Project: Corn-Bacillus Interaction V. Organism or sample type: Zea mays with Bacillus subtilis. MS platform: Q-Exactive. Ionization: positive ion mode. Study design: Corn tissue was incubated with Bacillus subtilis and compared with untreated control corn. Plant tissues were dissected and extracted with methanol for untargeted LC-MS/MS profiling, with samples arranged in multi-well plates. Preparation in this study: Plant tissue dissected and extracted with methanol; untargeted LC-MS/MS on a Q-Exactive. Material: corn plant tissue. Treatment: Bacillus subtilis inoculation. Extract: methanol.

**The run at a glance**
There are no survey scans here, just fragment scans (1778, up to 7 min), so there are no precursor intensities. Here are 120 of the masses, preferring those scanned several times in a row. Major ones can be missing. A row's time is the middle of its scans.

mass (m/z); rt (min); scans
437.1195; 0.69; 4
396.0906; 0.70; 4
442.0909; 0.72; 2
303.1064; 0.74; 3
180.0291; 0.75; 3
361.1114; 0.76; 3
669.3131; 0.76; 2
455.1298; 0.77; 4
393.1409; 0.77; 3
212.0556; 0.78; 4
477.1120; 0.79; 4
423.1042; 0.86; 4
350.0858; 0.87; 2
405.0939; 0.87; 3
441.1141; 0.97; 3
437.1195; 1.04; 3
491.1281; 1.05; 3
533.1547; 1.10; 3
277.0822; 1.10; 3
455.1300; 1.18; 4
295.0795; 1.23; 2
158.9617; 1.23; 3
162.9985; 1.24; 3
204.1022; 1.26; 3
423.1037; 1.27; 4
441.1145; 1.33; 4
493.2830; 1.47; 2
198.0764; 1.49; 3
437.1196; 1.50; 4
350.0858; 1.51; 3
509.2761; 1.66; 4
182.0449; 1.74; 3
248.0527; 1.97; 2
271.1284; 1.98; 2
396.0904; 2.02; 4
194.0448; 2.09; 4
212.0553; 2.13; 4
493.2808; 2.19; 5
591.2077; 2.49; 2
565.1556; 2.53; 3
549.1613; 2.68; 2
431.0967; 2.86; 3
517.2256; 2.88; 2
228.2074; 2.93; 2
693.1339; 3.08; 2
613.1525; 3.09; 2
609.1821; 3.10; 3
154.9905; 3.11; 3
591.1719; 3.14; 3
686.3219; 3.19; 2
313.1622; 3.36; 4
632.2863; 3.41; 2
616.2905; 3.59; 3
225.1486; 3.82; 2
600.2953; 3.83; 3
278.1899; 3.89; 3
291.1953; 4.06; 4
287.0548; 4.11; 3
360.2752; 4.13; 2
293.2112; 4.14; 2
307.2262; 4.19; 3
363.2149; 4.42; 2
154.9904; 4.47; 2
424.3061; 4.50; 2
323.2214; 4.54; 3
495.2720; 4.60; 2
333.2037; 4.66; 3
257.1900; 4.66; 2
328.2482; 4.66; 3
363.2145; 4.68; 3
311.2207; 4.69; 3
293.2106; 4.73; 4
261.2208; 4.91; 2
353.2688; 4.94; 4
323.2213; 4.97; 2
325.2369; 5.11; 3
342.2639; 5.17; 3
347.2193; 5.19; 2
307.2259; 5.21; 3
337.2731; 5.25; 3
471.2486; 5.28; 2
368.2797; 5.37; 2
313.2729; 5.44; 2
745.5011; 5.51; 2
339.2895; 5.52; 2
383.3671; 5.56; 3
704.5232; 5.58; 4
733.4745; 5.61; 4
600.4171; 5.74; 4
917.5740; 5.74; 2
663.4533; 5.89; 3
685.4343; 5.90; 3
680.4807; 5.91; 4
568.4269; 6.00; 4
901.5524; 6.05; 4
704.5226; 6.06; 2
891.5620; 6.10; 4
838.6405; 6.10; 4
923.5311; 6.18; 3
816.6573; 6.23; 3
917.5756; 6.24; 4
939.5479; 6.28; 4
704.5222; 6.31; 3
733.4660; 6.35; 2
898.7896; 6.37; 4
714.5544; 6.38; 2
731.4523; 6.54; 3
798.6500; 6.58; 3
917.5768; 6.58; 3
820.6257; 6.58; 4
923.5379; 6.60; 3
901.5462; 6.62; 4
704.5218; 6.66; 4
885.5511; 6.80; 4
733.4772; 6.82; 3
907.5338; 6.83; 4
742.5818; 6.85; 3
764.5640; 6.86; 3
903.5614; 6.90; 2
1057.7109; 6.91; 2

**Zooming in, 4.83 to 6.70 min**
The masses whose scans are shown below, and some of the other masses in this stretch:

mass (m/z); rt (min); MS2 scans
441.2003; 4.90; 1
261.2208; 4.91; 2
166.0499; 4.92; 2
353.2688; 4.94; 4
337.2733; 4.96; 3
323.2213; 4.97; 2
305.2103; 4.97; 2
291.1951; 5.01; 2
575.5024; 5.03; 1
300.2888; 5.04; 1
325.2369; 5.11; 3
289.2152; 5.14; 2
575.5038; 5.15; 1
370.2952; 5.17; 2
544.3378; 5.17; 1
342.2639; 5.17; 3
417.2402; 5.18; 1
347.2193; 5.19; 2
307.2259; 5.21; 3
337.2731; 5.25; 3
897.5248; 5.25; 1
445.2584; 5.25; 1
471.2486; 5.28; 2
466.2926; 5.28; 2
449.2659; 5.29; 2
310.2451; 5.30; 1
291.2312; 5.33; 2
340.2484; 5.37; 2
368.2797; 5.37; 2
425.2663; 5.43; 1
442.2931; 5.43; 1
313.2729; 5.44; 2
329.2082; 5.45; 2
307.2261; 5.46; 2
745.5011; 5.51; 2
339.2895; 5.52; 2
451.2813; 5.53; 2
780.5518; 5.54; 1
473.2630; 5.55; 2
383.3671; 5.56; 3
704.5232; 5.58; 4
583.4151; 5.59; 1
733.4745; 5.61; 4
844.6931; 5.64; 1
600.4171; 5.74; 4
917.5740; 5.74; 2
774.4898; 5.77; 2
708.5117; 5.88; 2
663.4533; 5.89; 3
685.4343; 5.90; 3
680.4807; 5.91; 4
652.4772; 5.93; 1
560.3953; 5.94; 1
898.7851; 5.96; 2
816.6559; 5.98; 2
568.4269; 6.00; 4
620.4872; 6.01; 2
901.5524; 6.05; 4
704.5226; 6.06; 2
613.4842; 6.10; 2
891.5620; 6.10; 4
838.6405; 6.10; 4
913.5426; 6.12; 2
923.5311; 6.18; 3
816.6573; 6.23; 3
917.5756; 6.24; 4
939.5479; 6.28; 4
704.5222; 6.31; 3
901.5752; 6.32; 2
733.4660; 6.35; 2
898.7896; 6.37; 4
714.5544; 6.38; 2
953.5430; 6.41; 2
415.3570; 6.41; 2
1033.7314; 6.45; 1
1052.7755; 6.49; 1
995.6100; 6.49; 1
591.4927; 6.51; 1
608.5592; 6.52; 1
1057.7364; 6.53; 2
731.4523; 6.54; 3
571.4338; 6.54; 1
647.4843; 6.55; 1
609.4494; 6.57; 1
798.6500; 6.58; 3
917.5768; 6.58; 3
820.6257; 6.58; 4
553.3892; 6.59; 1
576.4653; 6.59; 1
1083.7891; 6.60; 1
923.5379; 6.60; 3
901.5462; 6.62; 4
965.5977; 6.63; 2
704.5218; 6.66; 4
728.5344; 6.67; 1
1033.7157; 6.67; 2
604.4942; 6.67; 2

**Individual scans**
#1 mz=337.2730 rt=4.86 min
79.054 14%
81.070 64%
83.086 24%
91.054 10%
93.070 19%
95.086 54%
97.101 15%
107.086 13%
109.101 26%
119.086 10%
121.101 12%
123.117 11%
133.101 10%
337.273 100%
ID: Peaks explained: 95.086 C7H11+, 81.070 C6H9+. Tentatively the lipid MG 18:2 (C21H38O4, [M+H-H2O]+).

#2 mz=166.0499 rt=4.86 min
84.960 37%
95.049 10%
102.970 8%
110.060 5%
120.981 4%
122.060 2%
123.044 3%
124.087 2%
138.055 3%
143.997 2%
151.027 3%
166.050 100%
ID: Likely calcium adduct ion: CaC2H12N3O3+.

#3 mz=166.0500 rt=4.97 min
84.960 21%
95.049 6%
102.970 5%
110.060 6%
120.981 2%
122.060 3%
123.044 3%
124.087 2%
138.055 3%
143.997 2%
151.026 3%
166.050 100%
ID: Likely calcium adduct ion: CaC2H12N3O3+.

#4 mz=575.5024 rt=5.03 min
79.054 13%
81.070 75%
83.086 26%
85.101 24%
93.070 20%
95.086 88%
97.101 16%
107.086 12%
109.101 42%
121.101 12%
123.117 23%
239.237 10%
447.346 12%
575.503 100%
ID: Best ion formula, uncertain: C37H67O4+. This scan alone may not settle the call.

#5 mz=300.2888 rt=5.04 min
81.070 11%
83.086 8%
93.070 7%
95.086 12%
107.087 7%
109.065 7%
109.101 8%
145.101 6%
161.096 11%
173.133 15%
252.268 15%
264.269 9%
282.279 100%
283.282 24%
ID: Peaks explained: 282.279 C18H36NO+, 252.268 C17H34N+. The ion is C18H38NO2+.

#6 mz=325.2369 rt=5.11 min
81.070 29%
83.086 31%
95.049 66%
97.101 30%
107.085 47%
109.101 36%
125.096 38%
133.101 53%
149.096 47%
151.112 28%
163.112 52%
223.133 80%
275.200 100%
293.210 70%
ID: Mass differences fit CH4O to 293.210. Tentatively the lipid FA 18:3;O2 methyl ester (C19H32O4, [M+H]+).

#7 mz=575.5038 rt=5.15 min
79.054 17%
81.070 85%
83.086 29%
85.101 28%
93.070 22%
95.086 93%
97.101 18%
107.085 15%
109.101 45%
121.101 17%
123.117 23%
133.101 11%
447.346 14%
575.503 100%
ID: Best ion formula, uncertain: C37H67O4+.

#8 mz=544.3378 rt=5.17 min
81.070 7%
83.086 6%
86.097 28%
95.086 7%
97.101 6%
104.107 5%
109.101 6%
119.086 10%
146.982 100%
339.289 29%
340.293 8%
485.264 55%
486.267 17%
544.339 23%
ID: Mass differences fit C3H9N to 485.264. Fragments: 485.264 C23H43NaO7P+, 339.289 C21H39O3+, 146.982 C2H5NaO4P+. Probably LPC 18:1, C26H52NO7P, as [M+Na]+.

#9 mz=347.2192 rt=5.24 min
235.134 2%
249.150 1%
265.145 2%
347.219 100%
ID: Appears at about the same time as scan 6, and together they fit one molecule, C19H32O4, as [M+H]+ there and [M+Na]+ here. So this ion is probably C19H32NaO4+.

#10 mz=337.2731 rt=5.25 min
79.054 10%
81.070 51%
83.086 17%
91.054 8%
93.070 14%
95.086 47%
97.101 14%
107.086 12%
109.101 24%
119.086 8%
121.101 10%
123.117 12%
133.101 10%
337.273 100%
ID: Tentatively the lipid MG 18:2 (C21H38O4, [M+H-H2O]+).

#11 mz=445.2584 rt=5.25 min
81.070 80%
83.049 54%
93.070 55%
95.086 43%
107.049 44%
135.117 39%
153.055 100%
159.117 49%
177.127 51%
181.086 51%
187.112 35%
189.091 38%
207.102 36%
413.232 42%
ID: Assigned product ions: 153.055 C8H9O3+, 93.070 C7H9+, 81.070 C6H9+. The ion is C26H37O6+.

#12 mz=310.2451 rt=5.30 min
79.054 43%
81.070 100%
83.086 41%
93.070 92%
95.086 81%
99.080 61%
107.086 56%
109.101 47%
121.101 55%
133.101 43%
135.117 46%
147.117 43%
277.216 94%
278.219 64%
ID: Mass differences fit CH4O to 278.219. The ion is C19H33O3+. What was isolated is the M+1 isotope of that ion.

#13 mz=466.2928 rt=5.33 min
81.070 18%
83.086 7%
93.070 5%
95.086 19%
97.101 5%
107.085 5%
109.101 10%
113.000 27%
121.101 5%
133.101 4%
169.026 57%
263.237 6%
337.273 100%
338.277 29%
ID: Peaks explained: 337.273 C21H37O3+, 169.026 C4H10O5P+, 113.000 CH6O4P+. [M+NH4]+ of C22H41O7P; a weak lead is CCCCCC=CCC=CCCCCCCCC(=O)OCC(O)COP(=O)(O)OC or something close to it. Likely class: Glycerophospholipids.

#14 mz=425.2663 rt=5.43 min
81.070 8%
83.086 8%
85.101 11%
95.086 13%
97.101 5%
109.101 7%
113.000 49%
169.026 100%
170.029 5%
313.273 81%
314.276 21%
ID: Assigned ions: 313.273 C19H37O3+, 169.026 C4H10O5P+, 113.000 CH6O4P+, 95.086 C7H11+. [M+H]+ of C20H41O7P; a weak lead is CCCCCCCCCCCCCCCC(=O)OCC(O)COP(=O)(O)OC or something close to it. Likely class: Glycerophospholipids.

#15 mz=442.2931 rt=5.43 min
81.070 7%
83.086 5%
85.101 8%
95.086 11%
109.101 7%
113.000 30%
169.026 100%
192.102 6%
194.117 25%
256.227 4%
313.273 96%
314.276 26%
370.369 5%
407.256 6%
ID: Appears at about the same time as scan 14, and together they fit one molecule, C20H41O7P, as [M+H]+ there and [M+NH4]+ here. The ion is then C20H45NO7P+.

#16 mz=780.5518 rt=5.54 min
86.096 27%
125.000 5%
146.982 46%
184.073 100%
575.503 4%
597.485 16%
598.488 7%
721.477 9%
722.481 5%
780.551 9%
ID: Peaks explained: 721.477 C39H71NaO8P+, 146.982 C2H5NaO4P+, 86.096 C5H12N+. The ion is C42H80NNaO8P+. Likely class: Glycerophospholipids.

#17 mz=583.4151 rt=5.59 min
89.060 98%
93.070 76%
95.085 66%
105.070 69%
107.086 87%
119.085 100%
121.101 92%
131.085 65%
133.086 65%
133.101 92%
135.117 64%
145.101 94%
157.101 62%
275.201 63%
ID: The ion is C40H55O3+. This ion alone may not settle the call.

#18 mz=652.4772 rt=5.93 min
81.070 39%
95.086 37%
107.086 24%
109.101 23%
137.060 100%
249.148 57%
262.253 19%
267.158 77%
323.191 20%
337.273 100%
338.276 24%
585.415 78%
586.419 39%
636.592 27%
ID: Likely formula C37H62O8 ([M+NH4]+, ion C37H66NO8+).

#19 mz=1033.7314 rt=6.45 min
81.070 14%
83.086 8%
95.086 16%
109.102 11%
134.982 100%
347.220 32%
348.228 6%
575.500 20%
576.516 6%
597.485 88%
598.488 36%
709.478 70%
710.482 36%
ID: By mass alone: 95.086 C7H11+, 83.086 C6H11+, 81.070 C6H9+.

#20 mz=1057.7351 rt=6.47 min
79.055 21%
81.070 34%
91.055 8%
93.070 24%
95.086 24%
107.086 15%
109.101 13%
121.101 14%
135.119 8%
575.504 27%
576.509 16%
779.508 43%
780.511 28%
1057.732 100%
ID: By mass alone: 107.086 C8H11+, 95.086 C7H11+, 93.070 C7H9+, 81.070 C6H9+, 79.055 C6H7+.

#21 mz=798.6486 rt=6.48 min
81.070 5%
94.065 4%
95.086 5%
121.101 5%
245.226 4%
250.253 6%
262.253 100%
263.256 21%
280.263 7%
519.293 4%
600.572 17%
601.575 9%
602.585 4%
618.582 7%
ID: Assigned ions: 601.575 C37H77O5+, 600.572 C40H74NO2+, 262.253 C18H32N+. Tentatively the lipid HexCer 40:2;O3 (C46H87NO9, [M+H]+).

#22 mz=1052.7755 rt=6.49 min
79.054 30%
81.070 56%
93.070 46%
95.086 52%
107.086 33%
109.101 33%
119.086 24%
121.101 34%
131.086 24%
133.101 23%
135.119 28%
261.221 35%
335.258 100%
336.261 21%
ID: By mass alone: 121.101 C9H13+, 109.101 C8H13+, 95.086 C7H11+, 93.070 C7H9+, 81.070 C6H9+.

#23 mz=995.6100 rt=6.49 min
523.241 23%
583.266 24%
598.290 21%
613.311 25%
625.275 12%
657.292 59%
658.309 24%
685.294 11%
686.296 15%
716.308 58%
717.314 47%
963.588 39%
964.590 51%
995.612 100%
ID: Mass differences fit CH4O to 963.588.

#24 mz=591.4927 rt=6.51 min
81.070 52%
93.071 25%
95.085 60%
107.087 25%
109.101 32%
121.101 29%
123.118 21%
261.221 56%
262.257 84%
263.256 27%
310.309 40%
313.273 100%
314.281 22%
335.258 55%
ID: Best ion formula, uncertain: C35H68NaO5+. The call may need more than this one scan.

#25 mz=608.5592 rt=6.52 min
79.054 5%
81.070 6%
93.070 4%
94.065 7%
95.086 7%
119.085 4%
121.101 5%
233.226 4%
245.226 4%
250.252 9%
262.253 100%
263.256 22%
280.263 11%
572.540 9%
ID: Fragments: 572.540 C38H70NO2+, 280.263 C18H34NO+, 262.253 C18H32N+, 250.252 C17H32N+, 95.086 C7H11+, 94.065 C6H8N+. Tentatively the lipid Cer 38:2;O3 (C38H73NO4, [M+H]+).

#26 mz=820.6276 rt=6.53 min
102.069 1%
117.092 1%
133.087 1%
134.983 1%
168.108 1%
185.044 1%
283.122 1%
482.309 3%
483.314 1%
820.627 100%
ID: Appears at about the same time as scan 21, and together they fit one molecule, C46H87NO9, as [M+H]+ there and [M+Na]+ here. Probably HexCer 40:2;O3, C46H87NO9, as [M+Na]+. This ion alone may not settle the call.

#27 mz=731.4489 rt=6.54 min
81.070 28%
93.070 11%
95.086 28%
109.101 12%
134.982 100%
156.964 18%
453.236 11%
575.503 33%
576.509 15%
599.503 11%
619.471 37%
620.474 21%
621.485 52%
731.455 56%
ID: By mass alone: 109.101 C8H13+, 95.086 C7H11+, 93.070 C7H9+, 81.070 C6H9+.

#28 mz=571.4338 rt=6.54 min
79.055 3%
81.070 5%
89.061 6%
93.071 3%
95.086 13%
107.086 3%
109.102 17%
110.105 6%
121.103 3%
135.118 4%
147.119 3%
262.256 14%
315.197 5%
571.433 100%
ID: By mass alone: 107.086 C8H11+, 95.086 C7H11+, 93.071 C7H9+, 89.061 C4H9O2+, 81.070 C6H9+. Often a marker: 89.061 (polyethylene glycol unit); isomers are possible.

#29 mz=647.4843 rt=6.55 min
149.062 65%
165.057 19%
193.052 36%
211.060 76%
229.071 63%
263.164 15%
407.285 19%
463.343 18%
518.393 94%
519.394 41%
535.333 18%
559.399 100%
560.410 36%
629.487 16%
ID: Best ion formula, uncertain: C37H68NaO7+. This scan alone may not settle the call.

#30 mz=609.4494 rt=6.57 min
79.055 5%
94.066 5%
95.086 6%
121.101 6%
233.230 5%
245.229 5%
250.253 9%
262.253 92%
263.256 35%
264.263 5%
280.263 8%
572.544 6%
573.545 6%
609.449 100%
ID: Best ion formula, uncertain: C37H62NaO5+. This ion alone may not settle the call. Much of the strong signal is not assigned to this ion.

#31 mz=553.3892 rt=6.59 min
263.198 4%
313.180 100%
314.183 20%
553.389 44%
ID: Assigned ions: 313.180 C15H30NaO3S+, 263.198 C15H28NaO2+. Likely formula C30H58O5S ([M+Na]+, ion C30H58NaO5S+).
Possible structures for C30H58O5S [M+Na]+ (probability):
  Didodecyl 3,3'-sulphinylbispropionate, CCCCCCCCCCCCOC(=O)CC[S+]([O-])CCC(=O)OCCCCCCCCCCCC (0.37)
  none of these (0.63)

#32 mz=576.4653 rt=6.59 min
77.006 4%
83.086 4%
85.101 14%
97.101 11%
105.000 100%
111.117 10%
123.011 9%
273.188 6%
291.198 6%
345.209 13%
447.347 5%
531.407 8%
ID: Peaks explained: 105.000 C3H5O2S+, 85.101 C6H13+. Likely formula C32H62O5S ([M+NH4]+, ion C32H66NO5S+). Likely class: Carboxylic acids and derivatives.
Possible structures for C32H62O5S [M+NH4]+ (probability):
  CCCCCCCCCCCCCCOC(=O)CCS(=O)CCC(=O)OCCCCCCCCCCCC (in silico) (0.19)
  none of these (0.81)

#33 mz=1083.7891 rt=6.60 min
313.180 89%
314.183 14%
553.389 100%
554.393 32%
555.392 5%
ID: Appears at about the same time as scan 31, and the two masses fit one molecule, C30H58O5S, as [M+Na]+ there and [2M+Na]+ here. So this ion is probably C60H116NaO10S2+.

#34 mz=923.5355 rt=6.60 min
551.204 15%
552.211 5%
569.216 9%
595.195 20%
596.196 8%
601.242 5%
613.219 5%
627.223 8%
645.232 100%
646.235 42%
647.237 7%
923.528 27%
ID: Best ion formula, uncertain: C55H72N4NaO7+. This ion alone may not settle the call.

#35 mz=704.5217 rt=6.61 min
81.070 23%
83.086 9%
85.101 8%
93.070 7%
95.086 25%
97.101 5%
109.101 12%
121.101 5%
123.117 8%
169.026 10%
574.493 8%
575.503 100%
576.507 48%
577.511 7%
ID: Fragment formulas: 575.503 C37H67O4+, 169.026 C4H10O5P+, 109.101 C8H13+, 95.086 C7H11+, 83.086 C6H11+, 81.070 C6H9+. [M+NH4]+ of C38H71O8P; a weak lead is CCCCCC=CCC=CCCCCCCCC(=O)OC(COC(=O)CCCCCCCCCCCCCCC)COP(=O)(O)OC or something close to it. Likely class: Glycerophospholipids.

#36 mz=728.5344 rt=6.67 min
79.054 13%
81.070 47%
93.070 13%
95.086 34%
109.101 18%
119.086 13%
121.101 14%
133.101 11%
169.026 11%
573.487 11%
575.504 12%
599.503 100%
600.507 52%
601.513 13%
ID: By mass alone: 121.101 C9H13+, 119.086 C9H11+, 109.101 C8H13+, 95.086 C7H11+, 81.070 C6H9+.

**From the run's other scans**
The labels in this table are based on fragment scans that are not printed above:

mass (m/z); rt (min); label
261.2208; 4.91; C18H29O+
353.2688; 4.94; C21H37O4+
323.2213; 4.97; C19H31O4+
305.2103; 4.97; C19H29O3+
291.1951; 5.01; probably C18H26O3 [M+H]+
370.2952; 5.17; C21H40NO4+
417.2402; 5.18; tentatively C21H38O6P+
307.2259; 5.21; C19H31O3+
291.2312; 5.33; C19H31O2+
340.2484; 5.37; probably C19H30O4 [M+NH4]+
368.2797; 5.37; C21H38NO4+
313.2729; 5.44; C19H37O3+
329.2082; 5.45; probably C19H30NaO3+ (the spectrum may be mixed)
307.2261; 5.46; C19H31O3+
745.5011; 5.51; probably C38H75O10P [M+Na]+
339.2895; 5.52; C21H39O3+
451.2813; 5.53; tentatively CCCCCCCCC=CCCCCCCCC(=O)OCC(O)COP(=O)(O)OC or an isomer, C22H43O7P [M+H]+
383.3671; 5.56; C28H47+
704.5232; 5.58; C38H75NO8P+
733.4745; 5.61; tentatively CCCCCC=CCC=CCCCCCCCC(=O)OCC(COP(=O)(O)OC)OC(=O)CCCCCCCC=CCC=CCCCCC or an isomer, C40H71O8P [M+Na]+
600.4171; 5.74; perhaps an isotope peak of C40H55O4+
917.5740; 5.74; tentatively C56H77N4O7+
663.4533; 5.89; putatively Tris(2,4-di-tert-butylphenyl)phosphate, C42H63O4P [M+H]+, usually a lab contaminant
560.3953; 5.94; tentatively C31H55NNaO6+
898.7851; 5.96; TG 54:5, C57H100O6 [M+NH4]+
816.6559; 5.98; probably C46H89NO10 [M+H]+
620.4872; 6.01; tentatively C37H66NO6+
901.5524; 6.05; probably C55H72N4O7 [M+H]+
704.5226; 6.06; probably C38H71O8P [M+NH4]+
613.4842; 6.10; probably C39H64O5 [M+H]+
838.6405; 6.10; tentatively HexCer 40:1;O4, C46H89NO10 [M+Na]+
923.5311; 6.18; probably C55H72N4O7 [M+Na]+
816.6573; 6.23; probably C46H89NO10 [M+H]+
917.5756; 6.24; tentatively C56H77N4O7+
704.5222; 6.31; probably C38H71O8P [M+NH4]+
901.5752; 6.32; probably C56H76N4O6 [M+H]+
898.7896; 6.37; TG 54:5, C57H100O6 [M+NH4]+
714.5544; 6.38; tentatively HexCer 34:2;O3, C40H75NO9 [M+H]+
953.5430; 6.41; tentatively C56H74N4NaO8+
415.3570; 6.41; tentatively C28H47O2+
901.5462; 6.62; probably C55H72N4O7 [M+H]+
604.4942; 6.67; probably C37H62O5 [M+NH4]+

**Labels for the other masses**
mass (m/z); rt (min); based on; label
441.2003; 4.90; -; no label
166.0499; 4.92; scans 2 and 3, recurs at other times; probably a calcium adduct ion (perhaps background, or a peak's tail)
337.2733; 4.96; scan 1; tentatively MG 18:2, C21H38O4 [M+H-H2O]+
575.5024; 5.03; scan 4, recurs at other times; tentatively C37H67O4+ (perhaps background, or a peak's tail)
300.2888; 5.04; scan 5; C18H38NO2+
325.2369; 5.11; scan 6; tentatively FA 18:3;O2 methyl ester, C19H32O4 [M+H]+
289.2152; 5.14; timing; probably [M+H-2H2O]+ of the molecule that gives 325.2369 (tentatively FA 18:3;O2 methyl ester)
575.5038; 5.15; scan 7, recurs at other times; tentatively C37H67O4+ (perhaps background, or a peak's tail)
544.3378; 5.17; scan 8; likely LPC 18:1, C26H52NO7P [M+Na]+
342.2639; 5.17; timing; probably [M+NH4]+ of the molecule that gives 325.2369 (tentatively FA 18:3;O2 methyl ester)
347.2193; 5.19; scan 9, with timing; probably [M+Na]+ of the molecule that gives 325.2369 (tentatively FA 18:3;O2 methyl ester)
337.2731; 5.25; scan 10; tentatively MG 18:2, C21H38O4 [M+H-H2O]+
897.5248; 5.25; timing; probably [2M+H]+ of the molecule that gives 466.2926 (tentatively CCCCCC=CCC=CCCCCCCCC(=O)OCC(O)COP(=O)(O)OC or an isomer)
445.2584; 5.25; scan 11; C26H37O6+
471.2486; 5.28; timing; probably [M+Na]+ of the molecule that gives 466.2926 (tentatively CCCCCC=CCC=CCCCCCCCC(=O)OCC(O)COP(=O)(O)OC or an isomer)
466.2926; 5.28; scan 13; tentatively CCCCCC=CCC=CCCCCCCCC(=O)OCC(O)COP(=O)(O)OC or an isomer, C22H41O7P [M+NH4]+
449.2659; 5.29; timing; probably [M+H]+ of the molecule that gives 466.2926 (tentatively CCCCCC=CCC=CCCCCCCCC(=O)OCC(O)COP(=O)(O)OC or an isomer)
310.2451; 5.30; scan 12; perhaps an isotope peak of C19H33O3+
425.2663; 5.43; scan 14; tentatively CCCCCCCCCCCCCCCC(=O)OCC(O)COP(=O)(O)OC or an isomer, C20H41O7P [M+H]+
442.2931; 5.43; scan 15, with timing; probably [M+NH4]+ of the molecule that gives 425.2663 (tentatively CCCCCCCCCCCCCCCC(=O)OCC(O)COP(=O)(O)OC or an isomer)
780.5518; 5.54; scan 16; C42H80NNaO8P+
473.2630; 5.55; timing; probably [M+Na]+ of the molecule that gives 451.2813 (tentatively CCCCCCCCC=CCCCCCCCC(=O)OCC(O)COP(=O)(O)OC or an isomer)
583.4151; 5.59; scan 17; probably C40H55O3+
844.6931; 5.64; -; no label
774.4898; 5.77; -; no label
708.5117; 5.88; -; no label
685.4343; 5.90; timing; probably [M+Na]+ of the molecule that gives 663.4533 (putatively Tris(2,4-di-tert-butylphenyl)phosphate), usually a lab contaminant
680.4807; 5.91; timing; probably [M+NH4]+ of the molecule that gives 663.4533 (putatively Tris(2,4-di-tert-butylphenyl)phosphate), usually a lab contaminant
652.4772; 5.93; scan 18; probably C37H62O8 [M+NH4]+
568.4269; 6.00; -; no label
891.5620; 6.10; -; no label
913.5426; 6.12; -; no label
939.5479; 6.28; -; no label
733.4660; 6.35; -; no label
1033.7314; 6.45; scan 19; no label
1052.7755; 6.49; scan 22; no label
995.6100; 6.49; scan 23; no label
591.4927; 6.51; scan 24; tentatively C35H68NaO5+
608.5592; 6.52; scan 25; tentatively Cer 38:2;O3, C38H73NO4 [M+H]+
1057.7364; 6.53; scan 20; no label
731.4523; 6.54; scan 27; no label
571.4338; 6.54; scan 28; no label
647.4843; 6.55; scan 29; tentatively C37H68NaO7+
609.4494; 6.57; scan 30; tentatively C37H62NaO5+ (the spectrum may be mixed)
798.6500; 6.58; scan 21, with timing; probably [M+H]+ of the molecule that gives 820.6257 (likely HexCer 40:2;O3)
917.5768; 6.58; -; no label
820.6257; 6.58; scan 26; likely HexCer 40:2;O3, C46H87NO9 [M+Na]+
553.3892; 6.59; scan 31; probably C30H58O5S [M+Na]+
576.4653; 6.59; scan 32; probably C32H62O5S [M+NH4]+
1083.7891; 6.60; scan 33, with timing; probably [2M+Na]+ of the molecule that gives 553.3892 (C30H58O5S)
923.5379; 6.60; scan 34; tentatively C55H72N4NaO7+
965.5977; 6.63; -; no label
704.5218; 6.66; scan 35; tentatively CCCCCC=CCC=CCCCCCCCC(=O)OC(COC(=O)CCCCCCCCCCCCCCC)COP(=O)(O)OC or an isomer, C38H71O8P [M+NH4]+
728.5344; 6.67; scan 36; no label
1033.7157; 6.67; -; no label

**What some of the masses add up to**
- At 5.11 min, 4 masses probably come from one molecule, tentatively FA 18:3;O2 methyl ester (C19H32O4): 325.2369 [M+H]+, 347.2193 [M+Na]+, 342.2639 [M+NH4]+ and 289.2152 [M+H-2H2O]+.
- At 5.28 min, 4 masses probably come from one molecule, tentatively CCCCCC=CCC=CCCCCCCCC(=O)OCC(O)COP(=O)(O)OC or an isomer (C22H41O7P): 466.2926 [M+NH4]+, 449.2659 [M+H]+, 471.2486 [M+Na]+ and 897.5248 [2M+H]+.
- At 5.43 min, 2 masses probably come from one molecule, tentatively CCCCCCCCCCCCCCCC(=O)OCC(O)COP(=O)(O)OC or an isomer (C20H41O7P): 425.2663 [M+H]+ and 442.2931 [M+NH4]+.
- At 5.53 min, 2 masses probably come from one molecule, tentatively CCCCCCCCC=CCCCCCCCC(=O)OCC(O)COP(=O)(O)OC or an isomer (C22H43O7P): 451.2813 [M+H]+ and 473.2630 [M+Na]+.
- At 5.89 min, 3 masses probably come from one molecule, putatively Tris(2,4-di-tert-butylphenyl)phosphate (C42H63O4P), usually a lab contaminant: 663.4533 [M+H]+, 685.4343 [M+Na]+ and 680.4807 [M+NH4]+.
- At 6.58 min, 2 masses probably come from one molecule, likely HexCer 40:2;O3 (C46H87NO9): 820.6257 [M+Na]+ and 798.6500 [M+H]+.
- At 6.59 min, 2 masses probably come from one molecule, C30H58O5S: 553.3892 [M+Na]+ and 1083.7891 [2M+Na]+.